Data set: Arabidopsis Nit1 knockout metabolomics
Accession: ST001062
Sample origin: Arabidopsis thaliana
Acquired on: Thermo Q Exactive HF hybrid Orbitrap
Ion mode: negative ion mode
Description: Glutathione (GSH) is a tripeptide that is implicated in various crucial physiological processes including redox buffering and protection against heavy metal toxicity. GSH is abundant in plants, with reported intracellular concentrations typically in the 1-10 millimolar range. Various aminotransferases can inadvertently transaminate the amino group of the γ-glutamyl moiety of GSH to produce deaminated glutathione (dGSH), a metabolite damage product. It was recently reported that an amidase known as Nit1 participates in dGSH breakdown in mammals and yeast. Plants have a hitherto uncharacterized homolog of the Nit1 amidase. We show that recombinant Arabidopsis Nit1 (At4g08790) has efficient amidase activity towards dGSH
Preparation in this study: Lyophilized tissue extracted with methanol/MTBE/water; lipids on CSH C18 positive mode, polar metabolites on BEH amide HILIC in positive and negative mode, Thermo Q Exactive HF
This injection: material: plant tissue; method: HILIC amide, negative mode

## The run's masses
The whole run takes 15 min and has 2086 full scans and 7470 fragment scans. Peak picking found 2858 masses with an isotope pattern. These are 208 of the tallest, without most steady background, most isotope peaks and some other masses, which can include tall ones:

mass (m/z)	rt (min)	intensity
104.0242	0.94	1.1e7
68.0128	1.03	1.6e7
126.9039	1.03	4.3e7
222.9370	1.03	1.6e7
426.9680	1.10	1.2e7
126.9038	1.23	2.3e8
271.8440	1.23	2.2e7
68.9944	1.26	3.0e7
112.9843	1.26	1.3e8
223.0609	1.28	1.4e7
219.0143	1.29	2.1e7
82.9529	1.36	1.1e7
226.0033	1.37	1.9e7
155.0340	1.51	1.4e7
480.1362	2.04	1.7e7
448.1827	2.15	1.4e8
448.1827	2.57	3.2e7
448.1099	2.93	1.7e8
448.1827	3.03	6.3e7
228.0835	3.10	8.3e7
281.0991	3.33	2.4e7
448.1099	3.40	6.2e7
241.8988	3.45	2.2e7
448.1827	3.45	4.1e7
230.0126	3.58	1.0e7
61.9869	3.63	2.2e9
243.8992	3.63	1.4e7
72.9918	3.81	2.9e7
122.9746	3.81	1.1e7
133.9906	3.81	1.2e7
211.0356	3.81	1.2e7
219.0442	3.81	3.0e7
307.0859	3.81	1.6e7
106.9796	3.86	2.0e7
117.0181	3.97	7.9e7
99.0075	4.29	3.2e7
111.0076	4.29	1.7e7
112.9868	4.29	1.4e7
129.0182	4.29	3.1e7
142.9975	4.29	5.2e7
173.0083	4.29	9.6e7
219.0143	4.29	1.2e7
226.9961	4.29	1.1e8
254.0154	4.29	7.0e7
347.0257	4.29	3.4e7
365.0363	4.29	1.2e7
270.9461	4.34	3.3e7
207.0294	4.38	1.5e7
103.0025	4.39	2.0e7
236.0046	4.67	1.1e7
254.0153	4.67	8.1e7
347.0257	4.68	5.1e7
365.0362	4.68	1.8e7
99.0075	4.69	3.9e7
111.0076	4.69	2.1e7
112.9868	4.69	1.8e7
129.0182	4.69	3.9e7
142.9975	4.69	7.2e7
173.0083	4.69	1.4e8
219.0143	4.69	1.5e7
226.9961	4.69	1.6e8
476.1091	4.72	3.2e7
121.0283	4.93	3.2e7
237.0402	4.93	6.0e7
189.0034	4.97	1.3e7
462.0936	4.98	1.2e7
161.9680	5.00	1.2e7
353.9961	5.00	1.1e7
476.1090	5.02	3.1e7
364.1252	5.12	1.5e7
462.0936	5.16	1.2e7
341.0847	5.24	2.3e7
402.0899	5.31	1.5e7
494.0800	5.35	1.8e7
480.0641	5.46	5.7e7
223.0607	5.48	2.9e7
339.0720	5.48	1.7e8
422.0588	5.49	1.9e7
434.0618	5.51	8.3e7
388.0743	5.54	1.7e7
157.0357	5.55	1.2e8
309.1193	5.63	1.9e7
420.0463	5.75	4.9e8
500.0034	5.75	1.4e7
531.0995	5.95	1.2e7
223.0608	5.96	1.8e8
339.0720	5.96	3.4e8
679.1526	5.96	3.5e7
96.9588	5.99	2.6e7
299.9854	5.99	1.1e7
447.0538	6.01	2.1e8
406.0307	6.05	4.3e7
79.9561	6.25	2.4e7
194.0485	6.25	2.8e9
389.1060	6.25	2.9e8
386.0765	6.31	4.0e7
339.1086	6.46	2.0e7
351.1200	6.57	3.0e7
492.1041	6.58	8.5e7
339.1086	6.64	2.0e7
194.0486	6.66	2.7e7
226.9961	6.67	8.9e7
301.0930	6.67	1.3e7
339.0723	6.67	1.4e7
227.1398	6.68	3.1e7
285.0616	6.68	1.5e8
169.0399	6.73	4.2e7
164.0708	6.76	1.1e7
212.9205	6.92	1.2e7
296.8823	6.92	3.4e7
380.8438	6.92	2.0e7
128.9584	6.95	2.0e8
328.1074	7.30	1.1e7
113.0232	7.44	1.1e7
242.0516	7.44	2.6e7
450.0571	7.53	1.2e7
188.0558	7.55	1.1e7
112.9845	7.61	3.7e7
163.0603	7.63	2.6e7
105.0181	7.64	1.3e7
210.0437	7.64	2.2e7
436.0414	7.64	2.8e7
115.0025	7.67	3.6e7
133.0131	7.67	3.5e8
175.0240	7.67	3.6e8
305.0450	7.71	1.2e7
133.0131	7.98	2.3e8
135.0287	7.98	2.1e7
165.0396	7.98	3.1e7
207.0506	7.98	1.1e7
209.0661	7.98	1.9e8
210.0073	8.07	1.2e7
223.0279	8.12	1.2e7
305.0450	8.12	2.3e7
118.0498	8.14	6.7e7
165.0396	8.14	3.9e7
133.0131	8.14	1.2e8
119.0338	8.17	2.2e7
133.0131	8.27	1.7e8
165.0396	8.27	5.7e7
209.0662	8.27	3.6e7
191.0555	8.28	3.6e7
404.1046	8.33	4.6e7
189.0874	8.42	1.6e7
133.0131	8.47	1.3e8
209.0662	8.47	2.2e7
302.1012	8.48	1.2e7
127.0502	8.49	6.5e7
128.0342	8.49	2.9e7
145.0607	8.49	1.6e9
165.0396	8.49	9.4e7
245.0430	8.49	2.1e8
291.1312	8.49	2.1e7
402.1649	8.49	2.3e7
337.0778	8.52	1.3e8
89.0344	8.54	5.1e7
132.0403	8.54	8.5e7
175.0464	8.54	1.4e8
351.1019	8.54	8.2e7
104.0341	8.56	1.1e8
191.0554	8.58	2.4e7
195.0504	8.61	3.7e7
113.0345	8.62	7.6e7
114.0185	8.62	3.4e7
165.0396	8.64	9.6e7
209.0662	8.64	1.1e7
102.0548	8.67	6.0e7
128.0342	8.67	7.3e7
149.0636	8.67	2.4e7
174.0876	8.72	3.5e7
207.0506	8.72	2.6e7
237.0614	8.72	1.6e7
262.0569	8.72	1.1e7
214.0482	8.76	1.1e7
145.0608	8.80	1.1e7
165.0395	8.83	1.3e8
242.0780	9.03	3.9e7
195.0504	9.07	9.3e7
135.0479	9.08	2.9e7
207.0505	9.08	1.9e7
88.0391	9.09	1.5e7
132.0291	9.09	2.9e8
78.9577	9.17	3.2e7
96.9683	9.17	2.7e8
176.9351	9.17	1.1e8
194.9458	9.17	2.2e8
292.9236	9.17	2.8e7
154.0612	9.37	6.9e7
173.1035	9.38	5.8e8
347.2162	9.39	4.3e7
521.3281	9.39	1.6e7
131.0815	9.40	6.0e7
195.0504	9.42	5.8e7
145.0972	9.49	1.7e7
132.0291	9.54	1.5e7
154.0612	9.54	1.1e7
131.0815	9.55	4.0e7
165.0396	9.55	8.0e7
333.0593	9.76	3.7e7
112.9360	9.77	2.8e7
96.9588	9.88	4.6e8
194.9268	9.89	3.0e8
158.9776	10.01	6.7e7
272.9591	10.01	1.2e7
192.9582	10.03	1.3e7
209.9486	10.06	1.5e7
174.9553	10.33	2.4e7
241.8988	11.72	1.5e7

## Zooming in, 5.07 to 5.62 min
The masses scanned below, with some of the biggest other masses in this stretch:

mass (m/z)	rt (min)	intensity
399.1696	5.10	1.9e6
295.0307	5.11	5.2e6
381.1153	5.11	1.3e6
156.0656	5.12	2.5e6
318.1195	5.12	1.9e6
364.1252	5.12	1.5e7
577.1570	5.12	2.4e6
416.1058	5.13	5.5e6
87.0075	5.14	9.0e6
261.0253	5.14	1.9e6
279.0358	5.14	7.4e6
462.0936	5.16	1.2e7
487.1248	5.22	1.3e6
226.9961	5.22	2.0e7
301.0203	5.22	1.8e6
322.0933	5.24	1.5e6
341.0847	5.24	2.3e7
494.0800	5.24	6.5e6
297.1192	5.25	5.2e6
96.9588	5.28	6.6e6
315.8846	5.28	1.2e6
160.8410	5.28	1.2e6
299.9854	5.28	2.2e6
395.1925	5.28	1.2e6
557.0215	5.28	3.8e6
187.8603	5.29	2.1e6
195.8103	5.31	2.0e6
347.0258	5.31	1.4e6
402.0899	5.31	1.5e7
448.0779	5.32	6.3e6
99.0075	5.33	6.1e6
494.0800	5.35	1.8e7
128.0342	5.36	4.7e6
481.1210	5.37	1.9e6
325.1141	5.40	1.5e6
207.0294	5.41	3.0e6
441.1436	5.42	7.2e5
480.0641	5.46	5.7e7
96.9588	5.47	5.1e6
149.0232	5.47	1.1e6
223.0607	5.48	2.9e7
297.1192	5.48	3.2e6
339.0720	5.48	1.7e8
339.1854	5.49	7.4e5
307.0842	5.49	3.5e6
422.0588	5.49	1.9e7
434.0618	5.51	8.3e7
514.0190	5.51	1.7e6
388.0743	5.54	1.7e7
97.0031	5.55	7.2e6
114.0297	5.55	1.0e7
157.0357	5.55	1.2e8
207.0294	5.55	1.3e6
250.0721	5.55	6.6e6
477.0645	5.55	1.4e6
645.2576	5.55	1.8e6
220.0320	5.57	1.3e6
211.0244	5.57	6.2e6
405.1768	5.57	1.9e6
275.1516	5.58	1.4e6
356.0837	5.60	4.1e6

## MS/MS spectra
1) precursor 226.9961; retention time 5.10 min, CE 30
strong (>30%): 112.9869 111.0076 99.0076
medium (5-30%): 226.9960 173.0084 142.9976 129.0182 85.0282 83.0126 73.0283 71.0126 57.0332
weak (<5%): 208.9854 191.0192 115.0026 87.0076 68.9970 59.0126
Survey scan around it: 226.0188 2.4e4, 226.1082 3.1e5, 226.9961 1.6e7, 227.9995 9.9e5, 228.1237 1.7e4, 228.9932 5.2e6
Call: Likely formula C6H9ClO7 ([M-H]-, ion C6H8ClO7-).
Assigned peaks:
226.9960 precursor
191.0192 C6H7O7- (loss of HCl)
173.0084 C6H5O6-
142.9976 C5H3O5-
129.0182 C5H5O4- (loss of CH3ClO3)
112.9869 C4HO4-
111.0076 C5H3O3-
99.0076 C4H3O3-
85.0282 C4H5O2-
83.0126 C4H3O2-
73.0283 C3H5O2-
71.0126 C3H3O2-
57.0332 C3H5O-
Chance of each structure:
O=C1OC(C(O)CO)C2(O)OC12O as [M+Cl]-: 0.08
5-[(1S)-1,2-dihydroxyethyl]-4-hydroperoxyoxolane-2,3-dione, O=C1OC(C(O)CO)C(OO)C1=O as [M+Cl]-: 0.07
5-[(1S)-1,2-dihydroxyethyl]-3,3-dihydroxyoxolane-2,4-dione, O=C1OC(C(O)CO)C(=O)C1(O)O as [M+Cl]-: 0.06
O=C(O)C(O)C(O)C(Cl)C(O)C(=O)O as [M-H]- (in silico): 0.04
none of these: 0.75

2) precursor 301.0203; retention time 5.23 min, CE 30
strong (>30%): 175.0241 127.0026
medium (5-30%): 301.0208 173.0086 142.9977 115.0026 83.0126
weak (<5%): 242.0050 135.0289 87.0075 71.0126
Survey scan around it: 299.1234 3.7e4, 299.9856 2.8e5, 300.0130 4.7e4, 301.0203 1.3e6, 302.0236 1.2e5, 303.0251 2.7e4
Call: Ion formula C11H9O10-; adduct and structure open. This ion alone may not settle the call.

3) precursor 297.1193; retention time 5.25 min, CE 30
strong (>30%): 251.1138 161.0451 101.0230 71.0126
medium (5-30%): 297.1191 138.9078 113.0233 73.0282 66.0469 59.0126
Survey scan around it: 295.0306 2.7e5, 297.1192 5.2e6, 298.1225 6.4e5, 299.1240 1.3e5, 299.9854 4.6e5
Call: Ion formula C11H21O9-; adduct and structure open.
Assigned peaks:
297.1191 precursor
161.0451 C6H9O5-
113.0233 C5H5O3-
101.0230 C4H5O3-
73.0282 C3H5O2-
71.0126 C3H3O2-
59.0126 C2H3O2-

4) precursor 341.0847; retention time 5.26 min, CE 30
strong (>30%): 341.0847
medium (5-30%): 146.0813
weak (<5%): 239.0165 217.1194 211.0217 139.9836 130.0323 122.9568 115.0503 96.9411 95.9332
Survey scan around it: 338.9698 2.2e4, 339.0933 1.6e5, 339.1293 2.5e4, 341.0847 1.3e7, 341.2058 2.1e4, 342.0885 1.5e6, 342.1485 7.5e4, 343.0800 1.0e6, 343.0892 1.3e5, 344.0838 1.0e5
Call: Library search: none. Tentative formulas, best first: C11H21N2O6S2-, score 0.23. By mass alone: 146.0813 C6H12NO3-.

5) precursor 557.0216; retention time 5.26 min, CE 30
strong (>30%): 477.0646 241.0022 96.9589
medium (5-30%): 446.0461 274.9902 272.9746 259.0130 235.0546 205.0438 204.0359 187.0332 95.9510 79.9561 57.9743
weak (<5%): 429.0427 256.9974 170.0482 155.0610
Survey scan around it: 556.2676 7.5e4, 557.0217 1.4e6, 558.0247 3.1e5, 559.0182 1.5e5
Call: Best ion formula, uncertain: C17H21N2O13S3-.
Assigned peaks:
446.0461 C17H18O12S-•
241.0022 C9H7NO5S-•
205.0438 C6H9N2O6-
96.9589 HO4S-
57.9743 CNS-
Chance of each structure for C17H22N2O13S3 [M-H]-:
COn1cc(CC(=NOS(=O)(=O)O)SC2OC(CO)C(O)C(OS(=O)(=O)O)C2O)c2ccccc21 (in silico): 0.15
none of these: 0.85

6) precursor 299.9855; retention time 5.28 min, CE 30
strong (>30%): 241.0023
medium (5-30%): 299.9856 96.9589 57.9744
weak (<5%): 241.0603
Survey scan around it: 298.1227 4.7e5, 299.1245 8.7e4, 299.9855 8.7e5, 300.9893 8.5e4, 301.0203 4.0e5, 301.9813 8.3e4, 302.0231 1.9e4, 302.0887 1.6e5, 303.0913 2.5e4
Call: Best ion formula, uncertain: C7H10NO8S2-.

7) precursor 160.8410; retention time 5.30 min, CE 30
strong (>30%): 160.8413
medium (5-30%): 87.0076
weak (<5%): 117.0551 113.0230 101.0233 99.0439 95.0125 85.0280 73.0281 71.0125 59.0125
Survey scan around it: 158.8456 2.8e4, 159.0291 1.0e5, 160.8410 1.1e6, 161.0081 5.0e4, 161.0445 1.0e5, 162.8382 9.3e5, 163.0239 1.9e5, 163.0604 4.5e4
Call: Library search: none. Formula: undetermined.

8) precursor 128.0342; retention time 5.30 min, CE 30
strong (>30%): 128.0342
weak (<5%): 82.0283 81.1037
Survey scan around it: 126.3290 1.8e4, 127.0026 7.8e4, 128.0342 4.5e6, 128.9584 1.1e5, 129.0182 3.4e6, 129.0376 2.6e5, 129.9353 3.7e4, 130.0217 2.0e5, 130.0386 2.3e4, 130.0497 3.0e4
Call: Ion formula C5H6NO3-; adduct and structure open. A better scan would help confirm this.
Assigned peaks:
128.0342 precursor
82.0283 C4H4NO- (loss of CH2O2)

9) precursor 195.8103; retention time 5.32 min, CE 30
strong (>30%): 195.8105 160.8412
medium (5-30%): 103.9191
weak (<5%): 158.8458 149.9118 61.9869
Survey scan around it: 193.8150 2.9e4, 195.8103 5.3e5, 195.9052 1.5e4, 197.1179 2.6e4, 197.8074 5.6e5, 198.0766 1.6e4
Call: Likely inorganic or metal-containing ion.

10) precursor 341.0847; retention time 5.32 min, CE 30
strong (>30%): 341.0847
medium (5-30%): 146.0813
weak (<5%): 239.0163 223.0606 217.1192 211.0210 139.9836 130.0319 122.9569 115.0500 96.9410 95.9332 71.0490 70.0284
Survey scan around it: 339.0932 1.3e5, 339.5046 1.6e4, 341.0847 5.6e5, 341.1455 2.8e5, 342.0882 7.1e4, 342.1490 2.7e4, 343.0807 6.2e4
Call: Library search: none. Formula: undetermined. By mass alone: 146.0813 C6H12NO3-, 70.0284 C3H4NO-.

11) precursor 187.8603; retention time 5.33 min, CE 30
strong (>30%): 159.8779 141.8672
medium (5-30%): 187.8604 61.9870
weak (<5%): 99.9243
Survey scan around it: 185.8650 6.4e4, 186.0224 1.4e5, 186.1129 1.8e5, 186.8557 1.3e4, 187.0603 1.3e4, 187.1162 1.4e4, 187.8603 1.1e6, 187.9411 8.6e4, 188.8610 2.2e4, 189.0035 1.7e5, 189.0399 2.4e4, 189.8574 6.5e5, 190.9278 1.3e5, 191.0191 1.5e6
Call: Likely inorganic or metal-containing ion.

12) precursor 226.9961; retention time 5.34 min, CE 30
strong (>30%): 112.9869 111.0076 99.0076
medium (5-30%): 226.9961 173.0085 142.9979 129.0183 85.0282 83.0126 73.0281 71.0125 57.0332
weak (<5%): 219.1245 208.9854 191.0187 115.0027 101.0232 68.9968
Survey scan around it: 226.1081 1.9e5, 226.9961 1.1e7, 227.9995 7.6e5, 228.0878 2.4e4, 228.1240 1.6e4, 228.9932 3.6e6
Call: Likely formula C6H9ClO7 ([M-H]-, ion C6H8ClO7-).
Assigned peaks:
226.9961 precursor
173.0085 C6H5O6-
142.9979 C5H3O5-
129.0183 C5H5O4- (loss of CH3ClO3)
112.9869 C4HO4-
111.0076 C5H3O3-
99.0076 C4H3O3-
85.0282 C4H5O2-
83.0126 C4H3O2-
73.0281 C3H5O2-
71.0125 C3H3O2-
57.0332 C3H5O-
Chance of each structure:
O=C1OC(C(O)CO)C2(O)OC12O as [M+Cl]-: 0.08
5-[(1S)-1,2-dihydroxyethyl]-4-hydroperoxyoxolane-2,3-dione, O=C1OC(C(O)CO)C(OO)C1=O as [M+Cl]-: 0.07
5-[(1S)-1,2-dihydroxyethyl]-3,3-dihydroxyoxolane-2,4-dione, O=C1OC(C(O)CO)C(=O)C1(O)O as [M+Cl]-: 0.06
O=C(O)C(O)C(O)C(Cl)C(O)C(=O)O as [M-H]- (in silico): 0.04
none of these: 0.75

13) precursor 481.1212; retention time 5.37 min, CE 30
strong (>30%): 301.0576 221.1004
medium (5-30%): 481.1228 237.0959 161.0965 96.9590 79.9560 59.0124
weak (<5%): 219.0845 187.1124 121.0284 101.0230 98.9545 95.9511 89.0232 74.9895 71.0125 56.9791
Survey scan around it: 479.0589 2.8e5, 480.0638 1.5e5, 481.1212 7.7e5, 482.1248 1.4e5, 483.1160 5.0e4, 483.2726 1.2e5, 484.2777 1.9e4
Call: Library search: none. Formula: undetermined. Precursor loses C6H12O6 to 301.0576. By mass alone: 59.0124 C2H3O2-.

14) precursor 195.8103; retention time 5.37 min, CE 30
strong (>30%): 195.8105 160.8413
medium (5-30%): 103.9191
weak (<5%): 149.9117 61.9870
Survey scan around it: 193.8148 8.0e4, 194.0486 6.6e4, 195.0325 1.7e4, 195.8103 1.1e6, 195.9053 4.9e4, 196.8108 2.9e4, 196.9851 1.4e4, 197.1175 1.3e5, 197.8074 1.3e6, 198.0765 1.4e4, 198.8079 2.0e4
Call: Likely inorganic or metal-containing ion. A better scan would help confirm this.

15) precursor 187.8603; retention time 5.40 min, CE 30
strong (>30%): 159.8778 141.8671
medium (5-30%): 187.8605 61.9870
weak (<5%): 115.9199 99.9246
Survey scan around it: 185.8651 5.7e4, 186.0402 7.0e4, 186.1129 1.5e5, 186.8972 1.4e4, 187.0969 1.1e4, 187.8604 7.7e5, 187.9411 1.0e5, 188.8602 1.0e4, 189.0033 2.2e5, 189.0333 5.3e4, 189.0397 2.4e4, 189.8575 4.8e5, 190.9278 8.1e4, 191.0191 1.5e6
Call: Likely inorganic or metal-containing ion.

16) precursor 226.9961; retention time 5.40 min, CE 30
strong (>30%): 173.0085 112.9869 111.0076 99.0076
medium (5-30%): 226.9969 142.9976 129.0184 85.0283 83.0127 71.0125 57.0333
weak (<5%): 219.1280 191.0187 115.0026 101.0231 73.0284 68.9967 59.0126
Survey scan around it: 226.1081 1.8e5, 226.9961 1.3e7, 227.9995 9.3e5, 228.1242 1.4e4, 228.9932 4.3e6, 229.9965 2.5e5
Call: Likely formula C6H9ClO7 ([M-H]-, ion C6H8ClO7-).
Assigned peaks:
226.9969 precursor
173.0085 C6H5O6-
142.9976 C5H3O5-
129.0184 C5H5O4- (loss of CH3ClO3)
112.9869 C4HO4-
111.0076 C5H3O3-
99.0076 C4H3O3-
85.0283 C4H5O2-
83.0127 C4H3O2-
73.0284 C3H5O2-
71.0125 C3H3O2-
57.0333 C3H5O-
Chance of each structure:
O=C1OC(C(O)CO)C2(O)OC12O as [M+Cl]-: 0.08
5-[(1S)-1,2-dihydroxyethyl]-4-hydroperoxyoxolane-2,3-dione, O=C1OC(C(O)CO)C(OO)C1=O as [M+Cl]-: 0.07
5-[(1S)-1,2-dihydroxyethyl]-3,3-dihydroxyoxolane-2,4-dione, O=C1OC(C(O)CO)C(=O)C1(O)O as [M+Cl]-: 0.06
O=C(O)C(O)C(O)C(Cl)C(O)C(=O)O as [M-H]- (in silico): 0.04
none of these: 0.75

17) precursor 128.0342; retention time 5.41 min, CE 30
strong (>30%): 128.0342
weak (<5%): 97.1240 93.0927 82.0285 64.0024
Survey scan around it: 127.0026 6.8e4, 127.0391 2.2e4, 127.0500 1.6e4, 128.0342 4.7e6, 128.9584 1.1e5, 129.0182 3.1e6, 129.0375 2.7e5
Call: Ion formula C5H6NO3-; adduct and structure open. Class: Carboxylic acids and derivatives. A better scan would help confirm this.
Assigned peaks:
128.0342 precursor
82.0285 C4H4NO- (loss of CH2O2)

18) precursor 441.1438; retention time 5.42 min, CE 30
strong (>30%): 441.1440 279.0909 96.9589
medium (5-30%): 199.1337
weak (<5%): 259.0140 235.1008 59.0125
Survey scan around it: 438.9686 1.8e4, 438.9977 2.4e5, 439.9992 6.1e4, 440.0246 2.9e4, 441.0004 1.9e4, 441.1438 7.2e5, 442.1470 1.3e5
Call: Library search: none. Tentative formulas, best first: C18H25N4O7S-, score 0.09.

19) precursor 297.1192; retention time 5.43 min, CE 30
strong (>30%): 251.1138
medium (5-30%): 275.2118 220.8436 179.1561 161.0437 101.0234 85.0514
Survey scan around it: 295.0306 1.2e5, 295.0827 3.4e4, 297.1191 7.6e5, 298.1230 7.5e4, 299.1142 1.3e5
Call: Ion formula C11H21O9-; adduct and structure open. A better scan would help confirm this.

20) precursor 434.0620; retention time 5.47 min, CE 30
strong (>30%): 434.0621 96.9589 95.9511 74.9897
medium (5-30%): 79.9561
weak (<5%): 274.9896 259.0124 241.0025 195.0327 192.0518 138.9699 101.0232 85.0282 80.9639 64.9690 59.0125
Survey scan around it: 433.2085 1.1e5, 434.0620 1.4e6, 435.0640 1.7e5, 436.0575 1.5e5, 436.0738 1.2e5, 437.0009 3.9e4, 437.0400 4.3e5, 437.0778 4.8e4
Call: Tentatively 5-Methylthio-n-pentyl glucosinolate, CSCCCCCC(=NOS(=O)(=O)O)SC1OC(CO)C(O)C(O)C1O (C13H25NO9S3, [M-H]-). Class: Organooxygen compounds.
Assigned peaks:
434.0621 precursor
192.0518 C7H14NOS2-
96.9589 HO4S-
74.9897 C2H3OS-
Chance of each structure for C13H25NO9S3 [M-H]-:
5-Methylthio-n-pentyl glucosinolate, CSCCCCCC(=NOS(=O)(=O)O)SC1OC(CO)C(O)C(O)C1O: 0.68
none of these: 0.32

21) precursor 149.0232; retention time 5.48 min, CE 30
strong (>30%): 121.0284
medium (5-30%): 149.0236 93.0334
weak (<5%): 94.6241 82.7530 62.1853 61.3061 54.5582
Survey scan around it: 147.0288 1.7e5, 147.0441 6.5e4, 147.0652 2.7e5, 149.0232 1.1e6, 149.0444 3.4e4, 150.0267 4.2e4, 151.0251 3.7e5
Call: Best ion formula, uncertain: C8H5O3-.
Assigned peaks:
149.0236 precursor
121.0284 C7H5O2- (loss of CO)
93.0334 C6H5O- (loss of C2O2)

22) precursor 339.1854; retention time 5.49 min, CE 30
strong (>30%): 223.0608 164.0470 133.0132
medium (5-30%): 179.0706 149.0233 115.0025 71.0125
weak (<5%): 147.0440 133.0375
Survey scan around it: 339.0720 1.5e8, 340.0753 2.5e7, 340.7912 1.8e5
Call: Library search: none. Tentative formulas, best first: C15H31O6S-, score 0.65. Top candidate: [M-H]- of C15H32O6S. Assuming C15H31O6S-: assigned ions: 223.0608 C8H15O5S-, 179.0706 C10H11O3-, 133.0132 C4H5O5-, 115.0025 C4H3O4-, 71.0125 C3H3O2-. The spectrum may be mixed.

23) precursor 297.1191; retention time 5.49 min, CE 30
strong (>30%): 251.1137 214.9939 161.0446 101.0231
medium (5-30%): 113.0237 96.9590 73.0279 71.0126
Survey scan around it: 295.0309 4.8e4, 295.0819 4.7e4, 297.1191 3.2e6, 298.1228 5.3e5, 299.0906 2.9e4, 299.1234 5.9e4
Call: Ion formula C11H21O9-; adduct and structure open.

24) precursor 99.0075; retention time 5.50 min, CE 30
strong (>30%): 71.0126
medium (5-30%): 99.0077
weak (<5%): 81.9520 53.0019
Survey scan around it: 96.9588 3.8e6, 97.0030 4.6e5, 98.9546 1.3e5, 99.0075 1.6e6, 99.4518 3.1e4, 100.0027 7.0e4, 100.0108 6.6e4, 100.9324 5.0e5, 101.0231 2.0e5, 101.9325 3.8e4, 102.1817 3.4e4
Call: Likely formula C4H4O3 ([M-H]-, ion C4H3O3-).
Assigned peaks:
99.0077 precursor
71.0126 C3H3O2- (loss of CO)

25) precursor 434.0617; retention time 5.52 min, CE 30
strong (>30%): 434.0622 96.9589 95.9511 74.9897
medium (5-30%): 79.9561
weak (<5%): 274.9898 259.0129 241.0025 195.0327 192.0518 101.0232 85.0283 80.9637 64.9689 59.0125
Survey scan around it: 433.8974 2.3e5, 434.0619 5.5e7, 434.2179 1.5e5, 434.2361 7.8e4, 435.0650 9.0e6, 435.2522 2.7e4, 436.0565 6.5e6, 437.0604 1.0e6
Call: Tentatively 5-Methylthio-n-pentyl glucosinolate, CSCCCCCC(=NOS(=O)(=O)O)SC1OC(CO)C(O)C(O)C1O (C13H25NO9S3, [M-H]-).
Assigned peaks:
434.0622 precursor
259.0129 C7H15O4S3-
192.0518 C7H14NOS2-
96.9589 HO4S-
74.9897 C2H3OS-
Chance of each structure for C13H25NO9S3 [M-H]-:
5-Methylthio-n-pentyl glucosinolate, CSCCCCCC(=NOS(=O)(=O)O)SC1OC(CO)C(O)C(O)C1O: 0.68
none of these: 0.32

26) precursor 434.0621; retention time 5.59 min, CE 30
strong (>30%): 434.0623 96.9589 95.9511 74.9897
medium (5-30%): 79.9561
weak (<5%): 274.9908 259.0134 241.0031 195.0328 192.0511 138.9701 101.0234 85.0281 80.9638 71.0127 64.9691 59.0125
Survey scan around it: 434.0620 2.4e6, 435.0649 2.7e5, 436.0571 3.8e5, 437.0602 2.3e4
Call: Tentatively 5-Methylthio-n-pentyl glucosinolate, CSCCCCCC(=NOS(=O)(=O)O)SC1OC(CO)C(O)C(O)C1O (C13H25NO9S3, [M-H]-). Class: Organooxygen compounds.
Assigned peaks:
434.0623 precursor
96.9589 HO4S-
74.9897 C2H3OS-
Chance of each structure for C13H25NO9S3 [M-H]-:
5-Methylthio-n-pentyl glucosinolate, CSCCCCCC(=NOS(=O)(=O)O)SC1OC(CO)C(O)C(O)C1O: 0.68
none of these: 0.32

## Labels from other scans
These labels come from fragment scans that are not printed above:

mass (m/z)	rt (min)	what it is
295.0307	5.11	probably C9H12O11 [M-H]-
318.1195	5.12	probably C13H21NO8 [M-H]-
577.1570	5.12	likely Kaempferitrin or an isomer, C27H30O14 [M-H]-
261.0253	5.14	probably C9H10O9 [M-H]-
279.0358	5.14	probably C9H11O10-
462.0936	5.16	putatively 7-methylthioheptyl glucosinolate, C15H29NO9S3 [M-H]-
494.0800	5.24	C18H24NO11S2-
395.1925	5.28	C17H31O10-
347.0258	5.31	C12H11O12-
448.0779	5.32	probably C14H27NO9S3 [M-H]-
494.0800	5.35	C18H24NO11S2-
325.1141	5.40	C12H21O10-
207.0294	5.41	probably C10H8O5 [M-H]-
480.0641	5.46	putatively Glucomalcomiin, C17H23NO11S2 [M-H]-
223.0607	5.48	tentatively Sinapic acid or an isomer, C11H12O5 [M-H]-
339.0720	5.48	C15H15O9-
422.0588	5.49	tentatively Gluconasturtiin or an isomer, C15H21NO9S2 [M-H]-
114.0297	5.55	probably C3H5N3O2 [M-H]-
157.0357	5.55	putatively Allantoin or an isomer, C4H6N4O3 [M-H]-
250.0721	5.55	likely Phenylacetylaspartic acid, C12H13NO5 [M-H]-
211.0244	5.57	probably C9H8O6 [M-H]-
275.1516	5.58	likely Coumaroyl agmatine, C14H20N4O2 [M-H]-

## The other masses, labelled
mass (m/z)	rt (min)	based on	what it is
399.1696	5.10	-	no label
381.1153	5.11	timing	probably [M+NO3]- of the molecule that gives 318.1195 (C13H21NO8)
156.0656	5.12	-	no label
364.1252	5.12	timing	probably [M+HCOO]- of the molecule that gives 318.1195 (C13H21NO8)
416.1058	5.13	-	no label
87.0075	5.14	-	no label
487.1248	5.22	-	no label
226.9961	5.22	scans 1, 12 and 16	probably C6H9ClO7 [M-H]-
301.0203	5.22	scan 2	probably C11H9O10-
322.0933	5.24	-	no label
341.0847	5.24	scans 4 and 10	no label
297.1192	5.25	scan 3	C11H21O9-
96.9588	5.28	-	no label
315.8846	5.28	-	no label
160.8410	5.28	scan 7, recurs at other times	no label (perhaps background, or a peak's tail)
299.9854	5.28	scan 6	tentatively C7H10NO8S2-
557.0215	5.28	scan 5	tentatively C17H21N2O13S3-
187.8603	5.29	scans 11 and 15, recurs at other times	probably an inorganic or metal-containing ion (perhaps background, or a peak's tail)
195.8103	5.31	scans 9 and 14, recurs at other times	probably an inorganic or metal-containing ion (perhaps background, or a peak's tail)
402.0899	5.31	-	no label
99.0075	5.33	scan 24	probably C4H4O3 [M-H]-
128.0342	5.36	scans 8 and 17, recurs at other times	probably C5H6NO3- (perhaps background, or a peak's tail)
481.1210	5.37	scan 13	no label
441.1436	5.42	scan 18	no label
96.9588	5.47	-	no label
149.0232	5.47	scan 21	tentatively C8H5O3-
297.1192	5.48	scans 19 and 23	probably C11H21O9-
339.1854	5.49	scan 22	no label
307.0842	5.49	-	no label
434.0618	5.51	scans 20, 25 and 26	tentatively 5-Methylthio-n-pentyl glucosinolate, C13H25NO9S3 [M-H]-
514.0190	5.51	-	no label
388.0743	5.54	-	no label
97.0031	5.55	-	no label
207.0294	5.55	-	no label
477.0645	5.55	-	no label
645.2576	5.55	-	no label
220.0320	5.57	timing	probably [M+NO3]- of the molecule that gives 157.0357 (putatively Allantoin or an isomer)
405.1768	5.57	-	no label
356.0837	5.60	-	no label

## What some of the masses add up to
- At 5.12 min, 3 masses probably come from one molecule, C13H21NO8: 318.1195 [M-H]-, 364.1252 [M+HCOO]- and 381.1153 [M+NO3]-.
- At 5.55 min, 2 masses probably come from one molecule, putatively Allantoin or an isomer (C4H6N4O3): 157.0357 [M-H]- and 220.0320 [M+NO3]-.